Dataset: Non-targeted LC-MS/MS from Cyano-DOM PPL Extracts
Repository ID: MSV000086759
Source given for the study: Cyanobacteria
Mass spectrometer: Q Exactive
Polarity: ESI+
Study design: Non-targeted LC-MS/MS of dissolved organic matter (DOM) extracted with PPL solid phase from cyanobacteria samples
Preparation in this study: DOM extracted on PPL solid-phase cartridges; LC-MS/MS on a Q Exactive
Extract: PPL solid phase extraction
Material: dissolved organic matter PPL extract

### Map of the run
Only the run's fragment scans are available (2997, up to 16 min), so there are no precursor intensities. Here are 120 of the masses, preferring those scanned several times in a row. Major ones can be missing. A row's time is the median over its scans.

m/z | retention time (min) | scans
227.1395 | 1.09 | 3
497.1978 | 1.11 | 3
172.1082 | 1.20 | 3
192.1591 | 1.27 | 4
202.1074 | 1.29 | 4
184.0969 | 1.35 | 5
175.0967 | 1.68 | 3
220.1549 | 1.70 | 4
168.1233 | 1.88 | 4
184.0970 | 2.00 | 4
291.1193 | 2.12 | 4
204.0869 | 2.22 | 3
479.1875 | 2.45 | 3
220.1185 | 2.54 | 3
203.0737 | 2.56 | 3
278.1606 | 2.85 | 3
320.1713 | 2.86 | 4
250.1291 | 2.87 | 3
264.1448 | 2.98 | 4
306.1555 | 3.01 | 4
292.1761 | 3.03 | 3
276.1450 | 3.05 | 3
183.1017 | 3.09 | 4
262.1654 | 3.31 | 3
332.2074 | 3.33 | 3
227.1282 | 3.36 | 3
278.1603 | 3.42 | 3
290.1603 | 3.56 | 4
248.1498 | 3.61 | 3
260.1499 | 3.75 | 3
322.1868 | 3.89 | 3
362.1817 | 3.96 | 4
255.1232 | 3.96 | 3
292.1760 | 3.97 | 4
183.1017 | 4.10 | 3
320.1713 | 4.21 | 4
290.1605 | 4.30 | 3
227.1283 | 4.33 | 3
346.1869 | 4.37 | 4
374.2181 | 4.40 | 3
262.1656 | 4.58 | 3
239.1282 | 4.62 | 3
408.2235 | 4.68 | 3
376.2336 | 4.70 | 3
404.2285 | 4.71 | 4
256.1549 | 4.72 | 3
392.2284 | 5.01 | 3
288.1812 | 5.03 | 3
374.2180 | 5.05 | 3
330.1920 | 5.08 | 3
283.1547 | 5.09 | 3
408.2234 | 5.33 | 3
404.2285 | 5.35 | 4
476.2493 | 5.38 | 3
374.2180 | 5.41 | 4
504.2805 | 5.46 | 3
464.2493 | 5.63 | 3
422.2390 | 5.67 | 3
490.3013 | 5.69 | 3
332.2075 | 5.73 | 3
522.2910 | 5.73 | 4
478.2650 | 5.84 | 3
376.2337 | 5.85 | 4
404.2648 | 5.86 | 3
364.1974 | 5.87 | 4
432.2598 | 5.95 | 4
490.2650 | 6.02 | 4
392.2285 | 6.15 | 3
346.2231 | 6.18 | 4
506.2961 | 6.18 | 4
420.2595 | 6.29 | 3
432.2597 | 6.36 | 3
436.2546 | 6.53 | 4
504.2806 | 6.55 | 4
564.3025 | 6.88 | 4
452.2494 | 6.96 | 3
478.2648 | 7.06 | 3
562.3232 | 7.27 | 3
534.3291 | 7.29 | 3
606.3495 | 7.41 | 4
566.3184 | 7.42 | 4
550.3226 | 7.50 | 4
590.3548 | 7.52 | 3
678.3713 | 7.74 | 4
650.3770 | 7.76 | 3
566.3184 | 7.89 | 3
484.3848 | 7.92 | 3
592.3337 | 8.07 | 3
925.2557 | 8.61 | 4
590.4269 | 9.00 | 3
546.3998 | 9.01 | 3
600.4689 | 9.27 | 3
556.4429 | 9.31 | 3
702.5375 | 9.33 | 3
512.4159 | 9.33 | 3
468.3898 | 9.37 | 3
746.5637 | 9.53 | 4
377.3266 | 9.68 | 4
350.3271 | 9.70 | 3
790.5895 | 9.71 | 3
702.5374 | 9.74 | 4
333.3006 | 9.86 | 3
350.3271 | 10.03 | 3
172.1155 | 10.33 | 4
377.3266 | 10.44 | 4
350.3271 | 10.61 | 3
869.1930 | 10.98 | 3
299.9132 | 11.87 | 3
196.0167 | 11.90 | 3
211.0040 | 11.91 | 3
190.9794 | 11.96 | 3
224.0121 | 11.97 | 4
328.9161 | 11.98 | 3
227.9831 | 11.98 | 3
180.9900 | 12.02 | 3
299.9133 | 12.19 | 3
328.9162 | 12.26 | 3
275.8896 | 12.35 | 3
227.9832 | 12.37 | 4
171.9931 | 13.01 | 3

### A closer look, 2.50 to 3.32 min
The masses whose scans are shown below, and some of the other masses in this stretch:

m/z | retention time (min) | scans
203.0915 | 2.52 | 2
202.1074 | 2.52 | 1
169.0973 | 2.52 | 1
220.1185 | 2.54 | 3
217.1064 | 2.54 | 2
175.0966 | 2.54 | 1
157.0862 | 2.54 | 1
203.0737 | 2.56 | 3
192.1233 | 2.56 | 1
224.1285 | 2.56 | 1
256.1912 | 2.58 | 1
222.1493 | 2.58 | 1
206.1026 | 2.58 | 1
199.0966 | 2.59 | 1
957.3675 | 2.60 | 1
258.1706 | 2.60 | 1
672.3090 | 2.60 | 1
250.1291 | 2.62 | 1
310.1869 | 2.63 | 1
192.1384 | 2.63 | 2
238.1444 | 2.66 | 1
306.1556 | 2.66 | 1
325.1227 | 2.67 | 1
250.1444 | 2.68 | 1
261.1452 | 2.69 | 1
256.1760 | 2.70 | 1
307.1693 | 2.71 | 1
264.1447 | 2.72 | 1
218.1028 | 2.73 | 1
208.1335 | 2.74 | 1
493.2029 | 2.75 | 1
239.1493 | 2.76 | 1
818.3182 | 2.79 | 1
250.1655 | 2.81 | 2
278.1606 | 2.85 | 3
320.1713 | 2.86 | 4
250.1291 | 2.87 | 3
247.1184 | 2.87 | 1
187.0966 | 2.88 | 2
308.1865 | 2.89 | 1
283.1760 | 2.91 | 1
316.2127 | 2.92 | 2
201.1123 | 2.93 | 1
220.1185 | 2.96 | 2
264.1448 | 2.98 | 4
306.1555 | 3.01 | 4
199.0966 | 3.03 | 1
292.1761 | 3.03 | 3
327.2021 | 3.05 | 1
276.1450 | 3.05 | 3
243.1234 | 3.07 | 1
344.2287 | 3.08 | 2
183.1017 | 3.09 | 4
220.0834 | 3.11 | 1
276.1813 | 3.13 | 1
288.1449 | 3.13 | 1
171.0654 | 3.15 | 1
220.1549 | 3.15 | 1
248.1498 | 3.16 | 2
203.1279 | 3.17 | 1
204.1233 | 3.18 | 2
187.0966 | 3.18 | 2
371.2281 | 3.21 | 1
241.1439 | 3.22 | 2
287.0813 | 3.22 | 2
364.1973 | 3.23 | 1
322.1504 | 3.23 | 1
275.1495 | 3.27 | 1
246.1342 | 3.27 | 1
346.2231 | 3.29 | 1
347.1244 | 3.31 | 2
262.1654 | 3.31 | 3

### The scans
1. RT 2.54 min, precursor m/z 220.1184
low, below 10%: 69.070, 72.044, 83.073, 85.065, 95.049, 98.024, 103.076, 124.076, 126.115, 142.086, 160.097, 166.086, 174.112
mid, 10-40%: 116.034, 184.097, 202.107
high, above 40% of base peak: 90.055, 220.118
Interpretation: pantothenic acid, C9H17NO5, [M+H]+, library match (level 2). SMILES CC(C)(CO)C(O)C(=O)NCCC(=O)O.
Peaks: 69.070: C5H9+; 72.044: C3H6NO+; 85.065: C5H9O+; 90.055: C3H8NO2+; 95.049: C6H7O+; 98.024: C4H4NO2+; 103.076: C5H11O2+; 116.034: C4H6NO3+; 124.076: C7H10NO+; 142.086: C7H12NO2+ loss of C2H6O3; 160.097: C7H14NO3+ loss of C2H4O2; 166.086: C9H12NO2+ loss of 3 H2O; 174.112: C8H16NO3+ loss of CH2O2; 184.097: C9H14NO3+ loss of 2 H2O; 202.107: C9H16NO4+ loss of H2O; 220.118: precursor

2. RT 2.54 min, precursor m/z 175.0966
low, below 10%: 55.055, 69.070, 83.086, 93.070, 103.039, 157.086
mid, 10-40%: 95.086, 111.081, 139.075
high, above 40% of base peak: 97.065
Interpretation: Ion C8H15O4+, likely [M+H]+ of C8H14O4; structure open.
Peaks: 83.086: C6H11+ loss of C2H4O4; 93.070: C7H9+; 95.086: C7H11+ loss of CH4O4; 97.065: C6H9O+ loss of C2H6O3; 103.039: C4H7O3+ loss of C4H8O; 111.081: C7H11O+ loss of CH2O2 + H2O; 139.075: C8H11O2+ loss of 2 H2O

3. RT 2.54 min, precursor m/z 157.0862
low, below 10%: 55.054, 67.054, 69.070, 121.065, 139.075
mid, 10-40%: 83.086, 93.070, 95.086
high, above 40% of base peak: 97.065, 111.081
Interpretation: Comes out with scan 2, and the two masses fit one molecule, C8H14O4, as [M+H]+ there and [M+H-H2O]+ here. The ion is then C8H13O3+.
Peaks: 69.070: C5H9+ loss of C3H4O3; 83.086: C6H11+ loss of C2H2O3; 93.070: C7H9+ loss of CH2O2 + H2O; 95.086: C7H11+ loss of CH2O3; 97.065: C6H9O+ loss of C2H4O2; 111.081: C7H11O+ loss of CH2O2; 139.075: C8H11O2+ loss of H2O

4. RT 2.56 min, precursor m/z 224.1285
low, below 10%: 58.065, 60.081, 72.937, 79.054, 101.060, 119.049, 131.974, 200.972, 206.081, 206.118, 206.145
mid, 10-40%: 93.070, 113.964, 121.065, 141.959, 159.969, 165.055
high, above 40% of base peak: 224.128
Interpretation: Composition C12H18NO3+; not identified further.
Peaks: 58.065: C3H8N+; 60.081: C3H10N+; 79.054: C6H7+; 93.070: C7H9+; 101.060: C5H9O2+; 119.049: C8H7O+; 121.065: C8H9O+; 165.055: C9H9O3+ loss of C3H9N; 206.118: C12H16NO2+ loss of H2O; 224.128: precursor

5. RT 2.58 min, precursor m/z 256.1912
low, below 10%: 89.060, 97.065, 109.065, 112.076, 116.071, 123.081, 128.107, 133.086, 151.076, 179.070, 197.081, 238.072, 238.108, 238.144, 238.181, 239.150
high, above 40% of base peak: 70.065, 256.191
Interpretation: Ion C14H26NO3+, likely [M+H]+ of C14H25NO3; structure open.
Peaks: 70.065: C4H8N+; 97.065: C6H9O+; 109.065: C7H9O+; 112.076: C6H10NO+; 116.071: C5H10NO2+; 128.107: C7H14NO+; 238.181: C14H24NO2+ loss of H2O; 256.191: precursor

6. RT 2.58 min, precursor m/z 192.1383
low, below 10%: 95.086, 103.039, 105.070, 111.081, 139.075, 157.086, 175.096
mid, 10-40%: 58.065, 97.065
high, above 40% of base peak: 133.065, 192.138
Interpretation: Composition C12H18NO+; not identified further.
Possible structures for C12H18NO [M]+ (probability): (4-acetylphenyl)methyl-trimethylazanium, CC(=O)c1ccc(C[N+](C)(C)C)cc1 40%; trimethyl-(2-oxo-1-phenylpropyl)azanium, CC(=O)C(c1ccccc1)[N+](C)(C)C 4%; other 56%
Peaks: 58.065: C3H8N+; 97.065: C6H9O+ loss of C6H9N; 105.070: C8H9+ loss of C4H9NO; 111.081: C7H11O+ loss of C5H7N; 133.065: C9H9O+ loss of C3H9N; 192.138: precursor

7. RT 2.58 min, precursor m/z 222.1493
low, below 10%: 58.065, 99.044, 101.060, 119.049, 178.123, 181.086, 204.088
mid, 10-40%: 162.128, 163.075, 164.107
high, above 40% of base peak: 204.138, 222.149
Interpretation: Composition C13H20NO2+; not identified further.
Peaks: 58.065: C3H8N+; 162.128: C11H16N+ loss of C2H4O2; 163.075: C10H11O2+ loss of C3H9N; 164.107: C10H14NO+ loss of C3H6O; 178.123: C11H16NO+ loss of C2H4O; 204.138: C13H18NO+ loss of H2O; 222.149: precursor

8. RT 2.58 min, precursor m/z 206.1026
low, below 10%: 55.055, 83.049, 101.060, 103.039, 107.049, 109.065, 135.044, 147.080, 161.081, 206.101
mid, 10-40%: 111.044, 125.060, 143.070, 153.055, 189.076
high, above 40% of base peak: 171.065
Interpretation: Ion C8H16NO5+, likely [M+NH4]+ of C8H12O5; structure open.
Peaks: 101.060: C5H9O2+; 103.039: C4H7O3+; 111.044: C6H7O2+; 125.060: C7H9O2+; 135.044: C8H7O2+; 143.070: C7H11O3+ loss of CH5NO2; 153.055: C8H9O3+ loss of 2 H2O + NH3; 161.081: C7H13O4+ loss of CH3NO; 171.065: C8H11O4+ loss of H2O + NH3; 189.076: C8H13O5+ loss of NH3; 206.101: precursor

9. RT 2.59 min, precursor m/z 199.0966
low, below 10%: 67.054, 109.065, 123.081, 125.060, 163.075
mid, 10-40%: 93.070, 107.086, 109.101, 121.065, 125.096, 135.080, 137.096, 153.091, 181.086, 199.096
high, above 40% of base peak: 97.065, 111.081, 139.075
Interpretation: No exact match. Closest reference: Hydroxyphenyllactic acid, O=C(O)C(O)Cc1ccc(O)cc1 ([M+H]+ 183.0652), shifted by +16.0313 (+CH4). That gives C10H14O4 ([M+H]+). The formula is firmer than the structure.
Peaks: 67.054: C5H7+; 93.070: C7H9+; 97.065: C6H9O+; 107.086: C8H11+ loss of C2H4O4; 109.065: C7H9O+ loss of C3H6O3; 109.101: C8H13+ loss of C2H2O4; 111.081: C7H11O+ loss of C3H4O3; 121.065: C8H9O+ loss of C2H6O3; 125.096: C8H13O+ loss of C2H2O3; 135.080: C9H11O+ loss of CH2O2 + H2O; 137.096: C9H13O+ loss of CH2O3; 139.075: C8H11O2+ loss of C2H4O2; 153.091: C9H13O2+ loss of CH2O2; 163.075: C10H11O2+ loss of 2 H2O; 181.086: C10H13O3+ loss of H2O; 199.096: precursor

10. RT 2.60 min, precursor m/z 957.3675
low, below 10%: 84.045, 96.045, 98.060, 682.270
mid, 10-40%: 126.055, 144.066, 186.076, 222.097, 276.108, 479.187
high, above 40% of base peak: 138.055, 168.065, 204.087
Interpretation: Composition C38H61N4O24+; not identified further.
Possible structures (probability): CC(=O)NC1C(OC2C(CO)OC(OC3C(CO)OC(OC4C5COC(O5)C(NC(C)=O)C4OC(C)C(=O)O)C(NC(C)=O)C3O)C(NC(C)=O)C2OC(C)C(=O)O)OC(CO)C(O)C1O as [M+H]+ 27%; opyranose, CC(=O)NC1C(OC2C(CO)OC(OC3C(CO)OC(OC4C(CO)OC(O)C(NC(C)=O)C4OC(C)C(=O)O)C(NC(C)=O)C3O)C(NC(C)=O)C2OC(C)C(=O)O)OC(CO)C(O)C1O as [M+H-H2O]+ 11%; CC(=O)NC1C(O)OC(CO)C(OC2OC(CO)C(OC3OC(CO)C(OC4OC(CO)C(O)C(OC(C)C(=O)O)C4NC(C)=O)C(O)C3NC(C)=O)C(OC(C)C(=O)O)C2NC(C)=O)C1O as [M+H-H2O]+ 8%; other 54%
Peaks: 84.045: C4H6NO+; 126.055: C6H8NO2+; 138.055: C7H8NO2+; 144.066: C6H10NO3+; 168.065: C8H10NO3+; 186.076: C8H12NO4+; 204.087: C8H14NO5+; 222.097: C8H16NO6+; 276.108: C11H18NO7+

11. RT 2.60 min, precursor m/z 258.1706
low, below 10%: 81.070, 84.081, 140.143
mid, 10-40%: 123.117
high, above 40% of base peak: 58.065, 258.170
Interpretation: Ion C13H24NO4+, likely [M+H]+ of C13H23NO4; structure open.
Possible structures for C13H23NO4 [M+H]+ (probability): 4-oxo-4-(2,2,6,6-tetramethylpiperidin-4-yl)oxybutanoic acid, CC1(C)CC(OC(=O)CCC(=O)O)CC(C)(C)N1 39%; COC(=O)CC(=O)OC1CC(C)(C)NC(C)(C)C1 7%; other 54%
Peaks: 58.065: C3H8N+; 81.070: C6H9+; 84.081: C5H10N+; 123.117: C9H15+; 140.143: C9H18N+; 258.170: precursor

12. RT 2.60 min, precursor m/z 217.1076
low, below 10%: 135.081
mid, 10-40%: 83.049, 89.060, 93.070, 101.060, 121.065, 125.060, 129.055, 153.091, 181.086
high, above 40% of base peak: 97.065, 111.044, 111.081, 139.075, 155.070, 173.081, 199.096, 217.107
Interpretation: Composition C10H17O5+; not identified further.
Peaks: 83.049: C5H7O+; 89.060: C4H9O2+; 93.070: C7H9+; 97.065: C6H9O+; 101.060: C5H9O2+; 111.044: C6H7O2+; 111.081: C7H11O+; 121.065: C8H9O+; 125.060: C7H9O2+ loss of C3H8O3; 129.055: C6H9O3+ loss of C4H8O2; 135.081: C9H11O+; 139.075: C8H11O2+ loss of C2H6O3; 153.091: C9H13O2+ loss of CH2O2 + H2O; 155.070: C8H11O3+ loss of C2H6O2; 173.081: C8H13O4+ loss of C2H4O; 181.086: C10H13O3+ loss of 2 H2O; 199.096: C10H15O4+ loss of H2O; 217.107: precursor

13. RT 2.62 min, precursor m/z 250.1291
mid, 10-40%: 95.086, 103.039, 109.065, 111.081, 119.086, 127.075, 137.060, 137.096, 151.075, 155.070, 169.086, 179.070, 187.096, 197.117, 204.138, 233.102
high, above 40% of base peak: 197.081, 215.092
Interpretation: Ion C10H20NO6+, likely [M+NH4]+ of C10H16O6; structure open.
Peaks: 95.086: C7H11+; 103.039: C4H7O3+; 109.065: C7H9O+; 111.081: C7H11O+; 119.086: C9H11+; 127.075: C7H11O2+; 137.060: C8H9O2+; 137.096: C9H13O+; 151.075: C9H11O2+; 155.070: C8H11O3+; 169.086: C9H13O3+; 179.070: C10H11O3+; 187.096: C9H15O4+ loss of CH5NO2; 197.081: C10H13O4+ loss of 2 H2O + NH3; 215.092: C10H15O5+ loss of H2O + NH3; 233.102: C10H17O6+ loss of NH3

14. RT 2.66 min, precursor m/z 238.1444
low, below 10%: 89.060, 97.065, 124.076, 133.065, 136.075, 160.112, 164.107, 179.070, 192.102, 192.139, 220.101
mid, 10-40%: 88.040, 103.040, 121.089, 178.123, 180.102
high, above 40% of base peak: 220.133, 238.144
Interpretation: Ion C13H20NO3+, likely [M+H]+ of C13H19NO3; structure open.
Possible structures for C13H19NO3 [M+H]+ (probability): Angustimaline, CC(=O)C1=COCC2C1CC1C(O)CC2N1C 7%; CC1OCC2C(CC3C(=O)CC2N3C)C1C=O 5%; other 88%
Peaks: 88.040: C3H6NO2+; 97.065: C6H9O+; 103.040: C4H7O3+; 121.089: C8H11N+•; 124.076: C7H10NO+; 133.065: C9H9O+; 136.075: C8H10NO+; 160.112: C11H14N+ loss of C2H6O3; 164.107: C10H14NO+ loss of C3H6O2; 178.123: C11H16NO+ loss of C2H4O2; 179.070: C10H11O3+ loss of C3H9N; 180.102: C10H14NO2+ loss of C3H6O; 192.102: C11H14NO2+ loss of C2H6O; 192.139: C12H18NO+ loss of CH2O2; 220.133: C13H18NO2+ loss of H2O; 238.144: precursor

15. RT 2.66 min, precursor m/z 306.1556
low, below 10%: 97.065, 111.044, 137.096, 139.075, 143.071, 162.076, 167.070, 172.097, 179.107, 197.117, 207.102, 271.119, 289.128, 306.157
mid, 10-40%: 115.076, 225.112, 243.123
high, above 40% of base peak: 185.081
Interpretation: Ion C13H24NO7+, likely [M+NH4]+ of C13H20O7; structure open.
Peaks: 97.065: C6H9O+; 115.076: C6H11O2+; 137.096: C9H13O+; 139.075: C8H11O2+; 143.071: C7H11O3+; 167.070: C9H11O3+; 179.107: C11H15O2+; 185.081: C9H13O4+; 207.102: C12H15O3+; 225.112: C12H17O4+; 243.123: C12H19O5+ loss of CH5NO2; 289.128: C13H21O7+ loss of NH3; 306.157: precursor

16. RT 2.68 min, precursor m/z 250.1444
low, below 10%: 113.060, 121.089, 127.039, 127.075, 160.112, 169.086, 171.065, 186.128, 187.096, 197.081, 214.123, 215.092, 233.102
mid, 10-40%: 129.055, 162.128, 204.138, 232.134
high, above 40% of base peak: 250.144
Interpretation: Composition C14H20NO3+; not identified further.
Peaks: 113.060: C6H9O2+; 121.089: C8H11N+•; 127.039: C6H7O3+; 127.075: C7H11O2+; 129.055: C6H9O3+; 160.112: C11H14N+ loss of C3H6O3; 162.128: C11H16N+ loss of C3H4O3; 169.086: C9H13O3+ loss of C5H7N; 186.128: C13H16N+ loss of CH2O2 + H2O; 204.138: C13H18NO+ loss of CH2O2; 214.123: C14H16NO+ loss of 2 H2O; 232.134: C14H18NO2+ loss of H2O; 250.144: precursor

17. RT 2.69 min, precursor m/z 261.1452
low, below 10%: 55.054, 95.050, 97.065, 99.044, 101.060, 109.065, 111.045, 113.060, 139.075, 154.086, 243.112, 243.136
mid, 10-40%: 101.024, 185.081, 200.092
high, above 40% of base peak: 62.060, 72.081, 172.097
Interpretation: Ion C11H21N2O5+, likely [M+H]+ of C11H20N2O5; structure open. Class: Carboxylic acids and derivatives.
Peaks: 62.060: C2H8NO+; 72.081: C4H10N+; 97.065: C6H9O+; 99.044: C5H7O2+; 101.024: C4H5O3+; 109.065: C7H9O+; 139.075: C8H11O2+; 154.086: C8H12NO2+; 172.097: C8H14NO3+ loss of C3H7NO2; 185.081: C9H13O4+ loss of C2H8N2O; 200.092: C9H14NO4+ loss of C2H7NO

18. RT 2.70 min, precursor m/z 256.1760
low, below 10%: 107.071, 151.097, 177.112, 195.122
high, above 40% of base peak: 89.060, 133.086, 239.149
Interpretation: C10H22O6, seen as [M+NH4]+; assigned to pentaethylene glycol, OCCOCCOCCOCCOCCO.
Possible structures for C10H22O6 [M+NH4]+ (probability): pentaethylene glycol, OCCOCCOCCOCCOCCO 91%; other 9%
Peaks: 89.060: C4H9O2+; 133.086: C6H13O3+; 151.097: C6H15O4+; 177.112: C8H17O4+; 239.149: C10H23O6+ loss of NH3

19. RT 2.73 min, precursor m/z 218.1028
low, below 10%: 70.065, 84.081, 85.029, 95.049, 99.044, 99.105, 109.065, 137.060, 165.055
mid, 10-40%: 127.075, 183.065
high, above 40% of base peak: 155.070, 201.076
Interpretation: Ion C9H16NO5+, likely [M+NH4]+ of C9H12O5; structure open.
Peaks: 85.029: C4H5O2+; 95.049: C6H7O+; 99.044: C5H7O2+; 109.065: C7H9O+; 127.075: C7H11O2+ loss of C2H5NO3; 137.060: C8H9O2+; 155.070: C8H11O3+ loss of CH5NO2; 165.055: C9H9O3+ loss of 2 H2O + NH3; 183.065: C9H11O4+ loss of H2O + NH3; 201.076: C9H13O5+ loss of NH3

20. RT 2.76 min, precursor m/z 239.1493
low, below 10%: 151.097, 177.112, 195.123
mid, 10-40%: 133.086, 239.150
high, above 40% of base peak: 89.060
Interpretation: Appears at about the same time as scan 18, and the two masses fit one molecule, C10H22O6, as [M+NH4]+ there and [M+H]+ here. Likely pentaethylene glycol, OCCOCCOCCOCCOCCO (C10H22O6, [M+H]+).
Possible structures for C10H22O6 [M+H]+ (probability): pentaethylene glycol, OCCOCCOCCOCCOCCO 90%; other 10%
Peaks: 89.060: C4H9O2+; 133.086: C6H13O3+; 177.112: C8H17O4+ loss of C2H6O2; 239.150: precursor

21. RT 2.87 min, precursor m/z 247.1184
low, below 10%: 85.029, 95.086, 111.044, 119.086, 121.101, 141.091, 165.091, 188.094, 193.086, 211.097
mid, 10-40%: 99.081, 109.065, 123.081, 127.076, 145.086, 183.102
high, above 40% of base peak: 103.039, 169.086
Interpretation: Ion C11H19O6+, likely [M+H]+ of C11H18O6; structure open.
Peaks: 85.029: C4H5O2+; 95.086: C7H11+; 99.081: C6H11O+; 103.039: C4H7O3+; 109.065: C7H9O+; 111.044: C6H7O2+; 119.086: C9H11+; 121.101: C9H13+; 127.076: C7H11O2+; 141.091: C8H13O2+; 145.086: C7H13O3+; 165.091: C10H13O2+; 169.086: C9H13O3+ loss of C2H6O3; 183.102: C10H15O3+ loss of CH2O2 + H2O; 193.086: C11H13O3+ loss of 3 H2O; 211.097: C11H15O4+ loss of 2 H2O

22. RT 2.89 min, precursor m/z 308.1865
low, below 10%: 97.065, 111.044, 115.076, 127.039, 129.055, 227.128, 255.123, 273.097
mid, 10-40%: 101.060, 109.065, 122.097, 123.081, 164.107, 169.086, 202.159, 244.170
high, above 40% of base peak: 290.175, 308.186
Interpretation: Ion C17H26NO4+, likely [M+H]+ of C17H25NO4; structure open.
Peaks: 97.065: C6H9O+; 101.060: C5H9O2+; 109.065: C7H9O+; 111.044: C6H7O2+; 115.076: C6H11O2+; 122.097: C8H12N+; 127.039: C6H7O3+; 129.055: C6H9O3+; 164.107: C10H14NO+; 169.086: C9H13O3+; 202.159: C14H20N+; 227.128: C12H19O4+ loss of C5H7N; 244.170: C16H22NO+ loss of CH2O2 + H2O; 290.175: C17H24NO3+ loss of H2O; 308.186: precursor

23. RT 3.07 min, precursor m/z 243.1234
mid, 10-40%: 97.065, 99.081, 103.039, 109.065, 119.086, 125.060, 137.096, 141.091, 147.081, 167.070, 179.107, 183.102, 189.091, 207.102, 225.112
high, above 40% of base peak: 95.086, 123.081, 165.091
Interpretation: Composition C12H19O5+; not identified further.
Peaks: 95.086: C7H11+; 97.065: C6H9O+; 99.081: C6H11O+; 103.039: C4H7O3+; 109.065: C7H9O+; 119.086: C9H11+; 125.060: C7H9O2+; 137.096: C9H13O+; 141.091: C8H13O2+; 147.081: C10H11O+; 165.091: C10H13O2+ loss of C2H6O3; 167.070: C9H11O3+ loss of C3H8O2; 179.107: C11H15O2+ loss of CH2O2 + H2O; 183.102: C10H15O3+ loss of C2H4O2; 189.091: C12H13O2+ loss of 3 H2O; 207.102: C12H15O3+ loss of 2 H2O; 225.112: C12H17O4+ loss of H2O

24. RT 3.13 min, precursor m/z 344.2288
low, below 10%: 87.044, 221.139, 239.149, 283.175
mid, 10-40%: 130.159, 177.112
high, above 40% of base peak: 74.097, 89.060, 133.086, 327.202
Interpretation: Composition C14H34NO8+; not identified further. Class: Organooxygen compounds.
Peaks: 87.044: C4H7O2+; 89.060: C4H9O2+; 133.086: C6H13O3+; 177.112: C8H17O4+; 327.202: C14H31O8+ loss of NH3

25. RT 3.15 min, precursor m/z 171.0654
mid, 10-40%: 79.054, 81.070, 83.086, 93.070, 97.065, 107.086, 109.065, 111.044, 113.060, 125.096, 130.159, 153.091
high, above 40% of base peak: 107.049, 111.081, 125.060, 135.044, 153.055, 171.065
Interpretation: Ion C8H11O4+, likely [M+H]+ of C8H10O4; structure open.
Peaks: 79.054: C6H7+ loss of C2H4O4; 81.070: C6H9+ loss of C2H2O4; 83.086: C6H11+ loss of C2O4; 93.070: C7H9+ loss of CH2O4; 97.065: C6H9O+ loss of C2H2O3; 107.049: C7H7O+ loss of CH2O2 + H2O; 109.065: C7H9O+ loss of CH2O3; 111.044: C6H7O2+ loss of C2H4O2; 113.060: C6H9O2+ loss of C2H2O2; 125.060: C7H9O2+ loss of CH2O2; 135.044: C8H7O2+ loss of 2 H2O; 153.055: C8H9O3+ loss of H2O; 171.065: precursor

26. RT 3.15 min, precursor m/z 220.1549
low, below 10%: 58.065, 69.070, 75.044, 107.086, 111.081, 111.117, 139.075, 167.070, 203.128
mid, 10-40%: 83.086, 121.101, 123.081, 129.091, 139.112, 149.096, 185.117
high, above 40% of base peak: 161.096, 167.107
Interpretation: Ion C10H22NO4+, likely [M+NH4]+ of C10H18O4; structure open.
Peaks: 69.070: C5H9+; 75.044: C3H7O2+; 83.086: C6H11+; 107.086: C8H11+; 111.081: C7H11O+; 111.117: C8H15+; 121.101: C9H13+; 129.091: C7H13O2+ loss of C3H9NO2; 139.075: C8H11O2+; 139.112: C9H15O+; 149.096: C10H13O+; 167.107: C10H15O2+ loss of 2 H2O + NH3; 185.117: C10H17O3+ loss of H2O + NH3; 203.128: C10H19O4+ loss of NH3

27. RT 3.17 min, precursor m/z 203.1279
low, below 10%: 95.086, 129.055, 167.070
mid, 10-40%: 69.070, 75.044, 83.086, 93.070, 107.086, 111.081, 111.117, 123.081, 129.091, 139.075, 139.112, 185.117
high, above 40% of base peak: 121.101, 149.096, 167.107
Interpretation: Elutes with scan 26, and together they fit one molecule, C10H18O4, as [M+NH4]+ there and [M+H]+ here. So this ion is probably C10H19O4+.
Peaks: 69.070: C5H9+; 75.044: C3H7O2+; 83.086: C6H11+; 93.070: C7H9+; 95.086: C7H11+; 107.086: C8H11+; 111.081: C7H11O+ loss of C3H8O3; 111.117: C8H15+ loss of C2H4O4; 121.101: C9H13+; 129.055: C6H9O3+ loss of C4H10O; 129.091: C7H13O2+ loss of C3H6O2; 139.075: C8H11O2+; 139.112: C9H15O+ loss of CH2O2 + H2O; 149.096: C10H13O+ loss of 3 H2O; 167.107: C10H15O2+ loss of 2 H2O; 185.117: C10H17O3+ loss of H2O

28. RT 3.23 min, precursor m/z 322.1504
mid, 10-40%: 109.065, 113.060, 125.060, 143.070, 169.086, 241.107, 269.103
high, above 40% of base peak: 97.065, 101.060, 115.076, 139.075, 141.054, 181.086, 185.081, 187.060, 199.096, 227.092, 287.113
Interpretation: Ion C13H24NO8+, likely [M+NH4]+ of C13H20O8; structure open.
Peaks: 97.065: C6H9O+; 101.060: C5H9O2+; 109.065: C7H9O+; 113.060: C6H9O2+; 115.076: C6H11O2+; 125.060: C7H9O2+; 139.075: C8H11O2+; 141.054: C7H9O3+; 143.070: C7H11O3+; 169.086: C9H13O3+; 181.086: C10H13O3+; 185.081: C9H13O4+; 187.060: C8H11O5+; 199.096: C10H15O4+; 227.092: C11H15O5+; 241.107: C12H17O5+; 269.103: C13H17O6+ loss of 2 H2O + NH3; 287.113: C13H19O7+ loss of H2O + NH3

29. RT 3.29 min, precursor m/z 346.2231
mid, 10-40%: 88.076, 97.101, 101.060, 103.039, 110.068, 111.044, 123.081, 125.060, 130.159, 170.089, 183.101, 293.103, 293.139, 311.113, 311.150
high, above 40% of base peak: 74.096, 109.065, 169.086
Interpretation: Tentative composition C17H32NO6+. A better scan would help confirm this.
Peaks: 74.096: C4H12N+; 88.076: C4H10NO+; 97.101: C7H13+; 101.060: C5H9O2+; 103.039: C4H7O3+; 109.065: C7H9O+; 111.044: C6H7O2+; 125.060: C7H9O2+; 130.159: C8H20N+; 169.086: C9H13O3+; 183.101: C10H15O3+

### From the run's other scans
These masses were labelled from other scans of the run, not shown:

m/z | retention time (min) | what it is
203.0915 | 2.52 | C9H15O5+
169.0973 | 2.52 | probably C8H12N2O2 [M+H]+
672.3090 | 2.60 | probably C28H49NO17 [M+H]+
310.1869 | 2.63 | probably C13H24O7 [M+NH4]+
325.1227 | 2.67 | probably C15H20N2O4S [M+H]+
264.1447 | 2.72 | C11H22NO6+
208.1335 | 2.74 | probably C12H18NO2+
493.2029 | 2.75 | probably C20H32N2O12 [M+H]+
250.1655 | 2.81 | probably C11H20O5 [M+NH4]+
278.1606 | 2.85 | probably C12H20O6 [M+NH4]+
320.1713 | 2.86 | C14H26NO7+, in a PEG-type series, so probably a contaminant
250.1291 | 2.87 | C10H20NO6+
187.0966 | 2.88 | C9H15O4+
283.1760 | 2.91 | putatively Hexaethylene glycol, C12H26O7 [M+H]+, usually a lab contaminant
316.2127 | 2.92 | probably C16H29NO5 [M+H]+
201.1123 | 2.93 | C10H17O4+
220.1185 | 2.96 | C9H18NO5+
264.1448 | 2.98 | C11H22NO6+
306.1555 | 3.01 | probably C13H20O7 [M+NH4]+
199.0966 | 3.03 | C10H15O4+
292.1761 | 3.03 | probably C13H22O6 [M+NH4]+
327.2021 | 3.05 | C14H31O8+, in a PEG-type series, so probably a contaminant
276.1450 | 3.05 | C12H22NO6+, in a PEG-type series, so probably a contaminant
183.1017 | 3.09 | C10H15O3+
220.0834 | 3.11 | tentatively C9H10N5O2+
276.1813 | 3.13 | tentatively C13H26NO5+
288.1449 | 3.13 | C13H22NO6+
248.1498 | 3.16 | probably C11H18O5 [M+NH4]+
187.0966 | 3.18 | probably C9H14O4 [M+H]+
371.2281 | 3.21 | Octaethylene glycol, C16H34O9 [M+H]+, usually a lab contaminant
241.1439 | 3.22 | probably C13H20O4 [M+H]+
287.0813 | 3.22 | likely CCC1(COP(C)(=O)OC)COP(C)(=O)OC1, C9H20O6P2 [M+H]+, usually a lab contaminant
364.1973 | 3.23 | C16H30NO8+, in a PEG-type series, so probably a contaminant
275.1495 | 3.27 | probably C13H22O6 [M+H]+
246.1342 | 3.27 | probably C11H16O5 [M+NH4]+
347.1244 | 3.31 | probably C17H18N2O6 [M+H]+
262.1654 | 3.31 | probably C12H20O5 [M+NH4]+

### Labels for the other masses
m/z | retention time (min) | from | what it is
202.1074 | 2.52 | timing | probably [M+H-H2O]+ of the molecule that gives 220.1185 (putatively pantothenic acid)
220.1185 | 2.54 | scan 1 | putatively pantothenic acid, C9H17NO5 [M+H]+
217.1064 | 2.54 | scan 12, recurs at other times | C10H17O5+ (perhaps background, or a peak's tail)
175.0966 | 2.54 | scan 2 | probably C8H14O4 [M+H]+
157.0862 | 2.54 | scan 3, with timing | probably [M+H-H2O]+ of the molecule that gives 175.0966 (C8H14O4)
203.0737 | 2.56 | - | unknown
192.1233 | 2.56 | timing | probably [M+NH4]+ of the molecule that gives 175.0966 (C8H14O4)
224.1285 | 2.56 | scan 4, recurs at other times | C12H18NO3+ (perhaps background, or a peak's tail)
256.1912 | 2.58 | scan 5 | probably C14H25NO3 [M+H]+
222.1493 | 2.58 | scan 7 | C13H20NO2+
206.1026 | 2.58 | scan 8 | probably C8H12O5 [M+NH4]+
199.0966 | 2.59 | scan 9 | probably C10H14O4 [M+H]+
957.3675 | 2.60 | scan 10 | C38H61N4O24+
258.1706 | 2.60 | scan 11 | probably C13H23NO4 [M+H]+
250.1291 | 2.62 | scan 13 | probably C10H16O6 [M+NH4]+
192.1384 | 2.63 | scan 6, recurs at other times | C12H18NO+ (perhaps background, or a peak's tail)
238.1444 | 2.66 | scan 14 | probably C13H19NO3 [M+H]+
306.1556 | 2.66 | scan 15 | probably C13H20O7 [M+NH4]+
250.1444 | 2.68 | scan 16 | C14H20NO3+
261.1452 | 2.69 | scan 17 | probably C11H20N2O5 [M+H]+
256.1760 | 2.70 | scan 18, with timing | probably [M+NH4]+ of the molecule that gives 239.1493 (likely pentaethylene glycol), usually a lab contaminant
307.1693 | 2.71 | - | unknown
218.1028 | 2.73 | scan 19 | probably C9H12O5 [M+NH4]+
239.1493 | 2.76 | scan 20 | likely pentaethylene glycol, C10H22O6 [M+H]+, usually a lab contaminant
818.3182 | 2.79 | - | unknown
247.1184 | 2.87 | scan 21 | probably C11H18O6 [M+H]+
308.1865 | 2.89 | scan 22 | probably C17H25NO4 [M+H]+
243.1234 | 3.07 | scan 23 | C12H19O5+
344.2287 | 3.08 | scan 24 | C14H34NO8+, in a PEG-type series, so probably a contaminant
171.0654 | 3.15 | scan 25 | probably C8H10O4 [M+H]+
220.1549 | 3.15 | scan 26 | probably C10H18O4 [M+NH4]+
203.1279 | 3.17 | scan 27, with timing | probably [M+H]+ of the molecule that gives 220.1549 (C10H18O4)
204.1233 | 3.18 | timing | probably [M+NH4]+ of the molecule that gives 187.0966 (C9H14O4)
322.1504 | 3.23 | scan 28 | probably C13H20O8 [M+NH4]+
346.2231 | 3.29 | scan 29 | tentatively C17H32NO6+

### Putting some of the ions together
- At 2.54 min, 2 masses probably come from one molecule, putatively pantothenic acid (C9H17NO5): 220.1185 [M+H]+ and 202.1074 [M+H-H2O]+.
- At 2.54 min, 3 masses probably come from one molecule, C8H14O4: 175.0966 [M+H]+, 192.1233 [M+NH4]+ and 157.0862 [M+H-H2O]+.
- At 2.76 min, 2 masses probably come from one molecule, likely pentaethylene glycol (C10H22O6), usually a lab contaminant: 239.1493 [M+H]+ and 256.1760 [M+NH4]+.
- At 3.15 min, 2 masses probably come from one molecule, C10H18O4: 220.1549 [M+NH4]+ and 203.1279 [M+H]+.
- At 3.18 min, 2 masses probably come from one molecule, C9H14O4: 187.0966 [M+H]+ and 204.1233 [M+NH4]+.